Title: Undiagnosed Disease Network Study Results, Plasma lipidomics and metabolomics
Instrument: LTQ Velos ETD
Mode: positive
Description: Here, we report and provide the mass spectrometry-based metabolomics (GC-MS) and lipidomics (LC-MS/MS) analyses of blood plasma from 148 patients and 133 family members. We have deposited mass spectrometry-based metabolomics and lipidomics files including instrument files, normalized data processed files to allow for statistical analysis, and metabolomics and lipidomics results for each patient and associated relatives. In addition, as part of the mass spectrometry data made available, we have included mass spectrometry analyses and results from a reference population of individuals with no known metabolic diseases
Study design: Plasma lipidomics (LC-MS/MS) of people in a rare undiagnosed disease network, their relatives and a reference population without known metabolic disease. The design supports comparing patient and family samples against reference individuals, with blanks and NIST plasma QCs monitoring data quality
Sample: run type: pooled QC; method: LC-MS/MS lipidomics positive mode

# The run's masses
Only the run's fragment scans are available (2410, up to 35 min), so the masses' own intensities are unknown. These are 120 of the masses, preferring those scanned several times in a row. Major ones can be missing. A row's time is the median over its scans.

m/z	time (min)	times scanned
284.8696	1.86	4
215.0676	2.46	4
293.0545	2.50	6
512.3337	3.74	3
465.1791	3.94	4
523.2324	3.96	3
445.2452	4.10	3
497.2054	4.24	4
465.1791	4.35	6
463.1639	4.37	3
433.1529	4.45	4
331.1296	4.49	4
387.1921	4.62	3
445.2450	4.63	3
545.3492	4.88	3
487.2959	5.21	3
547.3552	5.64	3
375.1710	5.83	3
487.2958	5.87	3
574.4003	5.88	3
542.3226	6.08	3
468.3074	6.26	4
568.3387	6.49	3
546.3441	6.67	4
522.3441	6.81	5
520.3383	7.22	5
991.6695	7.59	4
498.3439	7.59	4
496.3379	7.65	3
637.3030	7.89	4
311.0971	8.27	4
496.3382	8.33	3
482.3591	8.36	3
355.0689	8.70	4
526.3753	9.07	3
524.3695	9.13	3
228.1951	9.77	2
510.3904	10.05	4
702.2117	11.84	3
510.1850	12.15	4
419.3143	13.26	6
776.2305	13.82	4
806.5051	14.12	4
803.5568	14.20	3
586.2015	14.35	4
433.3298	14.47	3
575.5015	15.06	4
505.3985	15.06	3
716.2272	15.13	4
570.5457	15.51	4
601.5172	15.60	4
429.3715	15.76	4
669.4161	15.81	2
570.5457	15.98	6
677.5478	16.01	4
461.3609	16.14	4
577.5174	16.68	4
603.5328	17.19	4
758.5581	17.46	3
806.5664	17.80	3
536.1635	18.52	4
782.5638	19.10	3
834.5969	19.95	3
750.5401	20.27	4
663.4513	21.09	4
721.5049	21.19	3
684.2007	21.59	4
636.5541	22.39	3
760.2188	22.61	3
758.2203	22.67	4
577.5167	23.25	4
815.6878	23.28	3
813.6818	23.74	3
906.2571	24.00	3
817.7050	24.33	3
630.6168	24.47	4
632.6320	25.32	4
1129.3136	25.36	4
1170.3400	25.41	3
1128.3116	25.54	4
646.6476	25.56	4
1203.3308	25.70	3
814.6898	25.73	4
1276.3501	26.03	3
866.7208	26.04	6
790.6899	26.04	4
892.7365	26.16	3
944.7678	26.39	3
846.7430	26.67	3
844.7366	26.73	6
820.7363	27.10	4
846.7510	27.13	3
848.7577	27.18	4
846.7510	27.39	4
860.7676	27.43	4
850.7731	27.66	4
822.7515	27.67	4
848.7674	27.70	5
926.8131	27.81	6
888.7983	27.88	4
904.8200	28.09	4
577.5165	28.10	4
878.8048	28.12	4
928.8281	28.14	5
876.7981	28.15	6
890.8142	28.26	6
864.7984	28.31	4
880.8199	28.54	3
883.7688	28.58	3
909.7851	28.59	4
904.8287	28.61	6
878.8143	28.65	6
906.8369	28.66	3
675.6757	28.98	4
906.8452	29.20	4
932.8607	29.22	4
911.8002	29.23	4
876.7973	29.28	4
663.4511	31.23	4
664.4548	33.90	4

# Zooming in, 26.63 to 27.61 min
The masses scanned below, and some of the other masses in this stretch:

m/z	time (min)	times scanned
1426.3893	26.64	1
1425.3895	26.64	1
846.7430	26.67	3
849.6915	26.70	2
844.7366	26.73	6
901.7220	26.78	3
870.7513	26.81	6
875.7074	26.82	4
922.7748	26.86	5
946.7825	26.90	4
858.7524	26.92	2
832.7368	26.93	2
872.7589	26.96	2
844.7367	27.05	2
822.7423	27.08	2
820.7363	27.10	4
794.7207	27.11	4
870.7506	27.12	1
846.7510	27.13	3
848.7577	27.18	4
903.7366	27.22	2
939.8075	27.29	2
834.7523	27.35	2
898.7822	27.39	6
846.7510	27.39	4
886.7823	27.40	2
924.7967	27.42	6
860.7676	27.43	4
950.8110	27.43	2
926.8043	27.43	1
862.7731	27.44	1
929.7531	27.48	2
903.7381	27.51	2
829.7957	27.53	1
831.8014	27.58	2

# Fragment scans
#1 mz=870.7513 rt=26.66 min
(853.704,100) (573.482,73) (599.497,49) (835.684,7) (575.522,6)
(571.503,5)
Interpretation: The ion is C55H100NO6+. This scan alone may not settle the call. Some main peaks are unassigned, so the spectrum may be mixed.

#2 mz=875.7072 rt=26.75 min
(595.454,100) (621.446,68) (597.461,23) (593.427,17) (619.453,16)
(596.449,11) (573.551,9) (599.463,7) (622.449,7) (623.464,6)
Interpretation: The ion is C55H96NaO6+. This scan alone may not settle the call.

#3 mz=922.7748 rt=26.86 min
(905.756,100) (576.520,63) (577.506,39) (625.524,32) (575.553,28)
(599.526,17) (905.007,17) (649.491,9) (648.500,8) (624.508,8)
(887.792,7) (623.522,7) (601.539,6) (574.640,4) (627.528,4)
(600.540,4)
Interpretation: Ion formula probably C59H102NO6+. The selected precursor is its M+2 isotope peak.

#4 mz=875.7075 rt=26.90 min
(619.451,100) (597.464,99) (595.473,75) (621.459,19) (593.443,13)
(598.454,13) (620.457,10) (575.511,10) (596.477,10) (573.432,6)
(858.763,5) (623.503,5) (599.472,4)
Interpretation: Ion formula probably C55H96NaO6+. This scan alone may not settle the call.

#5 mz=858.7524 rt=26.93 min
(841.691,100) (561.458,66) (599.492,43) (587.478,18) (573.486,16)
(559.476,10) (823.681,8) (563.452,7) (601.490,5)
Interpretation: The ion is C54H100NO6+. This scan alone may not settle the call. Some main peaks are unassigned, so the spectrum may be mixed.

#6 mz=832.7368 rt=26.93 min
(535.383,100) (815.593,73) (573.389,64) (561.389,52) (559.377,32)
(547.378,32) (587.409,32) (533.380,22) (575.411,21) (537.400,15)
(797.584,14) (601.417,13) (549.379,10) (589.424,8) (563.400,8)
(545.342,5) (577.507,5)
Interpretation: The ion is C52H98NO6+. This scan alone may not settle the call. Some main peaks are unassigned, so the spectrum may be mixed.

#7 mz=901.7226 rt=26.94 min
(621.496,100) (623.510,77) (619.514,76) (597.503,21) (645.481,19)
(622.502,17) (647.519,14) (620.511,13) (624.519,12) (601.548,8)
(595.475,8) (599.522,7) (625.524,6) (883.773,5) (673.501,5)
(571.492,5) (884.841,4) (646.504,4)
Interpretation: The ion is C57H98NaO6+. This scan alone may not settle the call.

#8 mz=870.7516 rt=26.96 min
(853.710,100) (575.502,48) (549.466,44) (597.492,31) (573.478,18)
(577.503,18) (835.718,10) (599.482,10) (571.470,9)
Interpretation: The ion is C55H100NO6+.

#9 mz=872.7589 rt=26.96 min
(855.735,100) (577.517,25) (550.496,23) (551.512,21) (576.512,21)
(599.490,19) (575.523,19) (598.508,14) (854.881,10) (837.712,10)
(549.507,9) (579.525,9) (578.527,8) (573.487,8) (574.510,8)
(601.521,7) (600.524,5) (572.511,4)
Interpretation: Ion formula probably C55H100NO6+. The selected precursor is its M+2 isotope peak.

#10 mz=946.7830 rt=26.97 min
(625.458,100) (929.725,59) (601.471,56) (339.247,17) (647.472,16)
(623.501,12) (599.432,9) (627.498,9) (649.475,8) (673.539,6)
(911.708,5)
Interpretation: Ion formula probably C61H104NO6+. Some main peaks are unassigned, so the spectrum may be mixed.

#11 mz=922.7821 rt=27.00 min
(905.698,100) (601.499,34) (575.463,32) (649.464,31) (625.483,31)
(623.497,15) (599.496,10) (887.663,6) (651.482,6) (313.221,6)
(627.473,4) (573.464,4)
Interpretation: The ion is C59H104NO6+. Some main peaks are unassigned, so the spectrum may be mixed.

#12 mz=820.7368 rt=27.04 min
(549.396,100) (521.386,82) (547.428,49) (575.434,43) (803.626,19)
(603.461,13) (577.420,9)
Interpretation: The ion is C51H98NO6+. This scan alone may not settle the call. Some main peaks are unassigned, so the spectrum may be mixed.

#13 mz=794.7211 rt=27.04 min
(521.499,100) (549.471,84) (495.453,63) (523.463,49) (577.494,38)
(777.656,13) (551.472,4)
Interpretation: Ion formula probably C49H96NO6+.

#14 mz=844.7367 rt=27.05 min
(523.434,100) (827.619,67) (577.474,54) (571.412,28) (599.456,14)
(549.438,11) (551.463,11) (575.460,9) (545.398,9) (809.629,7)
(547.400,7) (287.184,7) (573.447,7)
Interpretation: Ion formula probably C53H98NO6+. This scan alone may not settle the call.

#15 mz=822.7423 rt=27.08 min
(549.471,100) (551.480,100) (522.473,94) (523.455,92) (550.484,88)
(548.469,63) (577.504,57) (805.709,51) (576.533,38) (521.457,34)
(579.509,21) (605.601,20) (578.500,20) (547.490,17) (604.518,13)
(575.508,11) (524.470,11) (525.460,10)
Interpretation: Ion formula probably C51H98NO6+. The selected precursor is its M+2 isotope peak.

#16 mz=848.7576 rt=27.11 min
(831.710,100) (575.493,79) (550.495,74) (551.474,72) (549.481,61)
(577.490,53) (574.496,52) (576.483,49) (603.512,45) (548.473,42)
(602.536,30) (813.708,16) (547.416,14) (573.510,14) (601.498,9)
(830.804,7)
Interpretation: Ion formula probably C53H100NO6+. The selected precursor is its M+2 isotope peak.

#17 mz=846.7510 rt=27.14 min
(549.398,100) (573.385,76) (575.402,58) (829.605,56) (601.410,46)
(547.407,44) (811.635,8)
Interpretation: Ion formula probably C53H100NO6+. This scan alone may not settle the call. Some main peaks are unassigned, so the spectrum may be mixed.

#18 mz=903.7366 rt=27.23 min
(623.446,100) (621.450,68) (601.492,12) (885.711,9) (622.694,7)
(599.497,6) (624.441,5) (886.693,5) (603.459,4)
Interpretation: The ion is C57H100NaO6+. This scan alone may not settle the call.

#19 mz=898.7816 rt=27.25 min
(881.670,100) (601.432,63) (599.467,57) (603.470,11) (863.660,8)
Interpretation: Ion formula probably C57H104NO6+.

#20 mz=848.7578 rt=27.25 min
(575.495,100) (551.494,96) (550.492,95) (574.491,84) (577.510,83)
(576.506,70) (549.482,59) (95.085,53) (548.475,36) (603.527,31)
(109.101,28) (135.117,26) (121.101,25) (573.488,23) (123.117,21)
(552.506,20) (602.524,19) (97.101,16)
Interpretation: The ion is C53H100NO6+. The selected precursor is its M+2 isotope peak.

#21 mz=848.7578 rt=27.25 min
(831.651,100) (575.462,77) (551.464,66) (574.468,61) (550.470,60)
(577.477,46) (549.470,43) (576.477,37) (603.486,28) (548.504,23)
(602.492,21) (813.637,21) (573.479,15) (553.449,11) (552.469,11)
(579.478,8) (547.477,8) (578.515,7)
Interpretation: The ion is C53H100NO6+. The selected precursor is its M+2 isotope peak.

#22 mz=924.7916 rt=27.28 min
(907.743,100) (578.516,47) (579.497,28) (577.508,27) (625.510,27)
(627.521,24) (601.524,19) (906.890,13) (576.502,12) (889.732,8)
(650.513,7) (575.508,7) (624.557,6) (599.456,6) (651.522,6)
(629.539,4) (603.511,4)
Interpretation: Ion formula probably C59H104NO6+. The selected precursor is its M+2 isotope peak.

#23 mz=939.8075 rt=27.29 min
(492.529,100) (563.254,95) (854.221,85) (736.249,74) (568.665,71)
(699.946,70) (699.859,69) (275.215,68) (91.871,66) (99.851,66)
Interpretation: Ion formula probably C59H107N2O6+. This ion alone may not settle the call.

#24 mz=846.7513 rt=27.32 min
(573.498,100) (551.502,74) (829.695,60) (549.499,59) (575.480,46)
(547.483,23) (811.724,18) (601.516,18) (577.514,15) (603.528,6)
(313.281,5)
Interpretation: The ion is C53H100NO6+.

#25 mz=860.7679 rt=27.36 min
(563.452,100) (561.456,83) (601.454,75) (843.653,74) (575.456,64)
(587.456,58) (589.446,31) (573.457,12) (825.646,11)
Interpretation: Ion formula probably C54H102NO6+. Some main peaks are unassigned, so the spectrum may be mixed.

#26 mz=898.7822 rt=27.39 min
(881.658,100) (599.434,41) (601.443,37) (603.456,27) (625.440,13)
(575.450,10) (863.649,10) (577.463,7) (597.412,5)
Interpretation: Ion formula probably C57H104NO6+. Some main peaks are unassigned, so the spectrum may be mixed.

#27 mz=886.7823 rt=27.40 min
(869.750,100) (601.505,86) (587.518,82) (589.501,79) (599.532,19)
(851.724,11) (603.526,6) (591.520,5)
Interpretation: Ion formula probably C56H104NO6+.

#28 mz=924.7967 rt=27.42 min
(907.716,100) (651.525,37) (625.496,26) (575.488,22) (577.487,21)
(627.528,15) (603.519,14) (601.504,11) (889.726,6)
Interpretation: Ion formula probably C59H106NO6+. This scan alone may not settle the call. Some main peaks are unassigned, so the spectrum may be mixed.

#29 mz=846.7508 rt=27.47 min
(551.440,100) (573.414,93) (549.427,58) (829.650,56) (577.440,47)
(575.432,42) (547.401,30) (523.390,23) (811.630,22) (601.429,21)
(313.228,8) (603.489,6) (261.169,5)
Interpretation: The ion is C53H100NO6+. This scan alone may not settle the call. Some main peaks are unassigned, so the spectrum may be mixed.

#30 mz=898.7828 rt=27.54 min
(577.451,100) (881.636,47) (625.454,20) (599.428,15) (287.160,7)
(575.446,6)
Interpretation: Ion formula probably C57H104NO6+.

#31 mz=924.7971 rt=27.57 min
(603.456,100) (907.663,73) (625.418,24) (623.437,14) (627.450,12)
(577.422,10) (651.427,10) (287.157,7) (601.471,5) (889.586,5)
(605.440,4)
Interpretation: Ion formula probably C59H106NO6+. This scan alone may not settle the call. Some main peaks are unassigned, so the spectrum may be mixed.

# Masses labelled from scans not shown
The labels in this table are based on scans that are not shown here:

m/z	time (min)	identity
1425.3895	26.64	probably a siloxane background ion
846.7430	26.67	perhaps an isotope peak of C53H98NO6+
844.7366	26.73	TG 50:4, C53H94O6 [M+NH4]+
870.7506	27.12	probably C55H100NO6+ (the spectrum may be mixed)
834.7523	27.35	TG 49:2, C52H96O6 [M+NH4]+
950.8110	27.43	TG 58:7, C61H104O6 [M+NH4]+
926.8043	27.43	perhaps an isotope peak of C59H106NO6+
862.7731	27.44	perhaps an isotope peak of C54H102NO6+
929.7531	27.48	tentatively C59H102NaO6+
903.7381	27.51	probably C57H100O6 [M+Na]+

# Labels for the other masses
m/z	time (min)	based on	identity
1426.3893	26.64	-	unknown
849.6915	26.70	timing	probably [M+Na]+ of the molecule that gives 844.7366 (TG 50:4)
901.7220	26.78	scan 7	probably C57H98NaO6+
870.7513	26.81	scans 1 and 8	probably C55H100NO6+ (the spectrum may be mixed)
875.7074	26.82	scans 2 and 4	probably C55H96NaO6+
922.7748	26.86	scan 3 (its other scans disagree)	perhaps an isotope peak of C59H102NO6+
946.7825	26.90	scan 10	tentatively C61H104NO6+ (the spectrum may be mixed)
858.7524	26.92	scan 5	probably C54H100NO6+ (the spectrum may be mixed)
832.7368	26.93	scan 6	probably C52H98NO6+ (the spectrum may be mixed)
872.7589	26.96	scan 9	perhaps an isotope peak of C55H100NO6+
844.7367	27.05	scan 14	tentatively C53H98NO6+
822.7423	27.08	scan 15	perhaps an isotope peak of C51H98NO6+
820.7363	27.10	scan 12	probably C51H98NO6+ (the spectrum may be mixed)
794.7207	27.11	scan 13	tentatively C49H96NO6+
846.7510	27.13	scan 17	tentatively C53H100NO6+ (the spectrum may be mixed)
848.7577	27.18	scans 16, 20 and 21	perhaps an isotope peak of C53H100NO6+
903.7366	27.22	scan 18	probably C57H100NaO6+
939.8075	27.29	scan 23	tentatively C59H107N2O6+
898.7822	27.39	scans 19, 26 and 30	tentatively C57H104NO6+
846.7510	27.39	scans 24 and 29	probably C53H100NO6+
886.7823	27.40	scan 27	tentatively C56H104NO6+
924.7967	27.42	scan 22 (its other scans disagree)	perhaps an isotope peak of C59H104NO6+
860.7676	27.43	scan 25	tentatively C54H102NO6+ (the spectrum may be mixed)
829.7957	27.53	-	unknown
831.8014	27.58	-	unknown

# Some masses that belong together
- At 26.73 min, 2 masses probably come from one molecule, TG 50:4 (C53H94O6): 844.7366 [M+NH4]+ and 849.6915 [M+Na]+.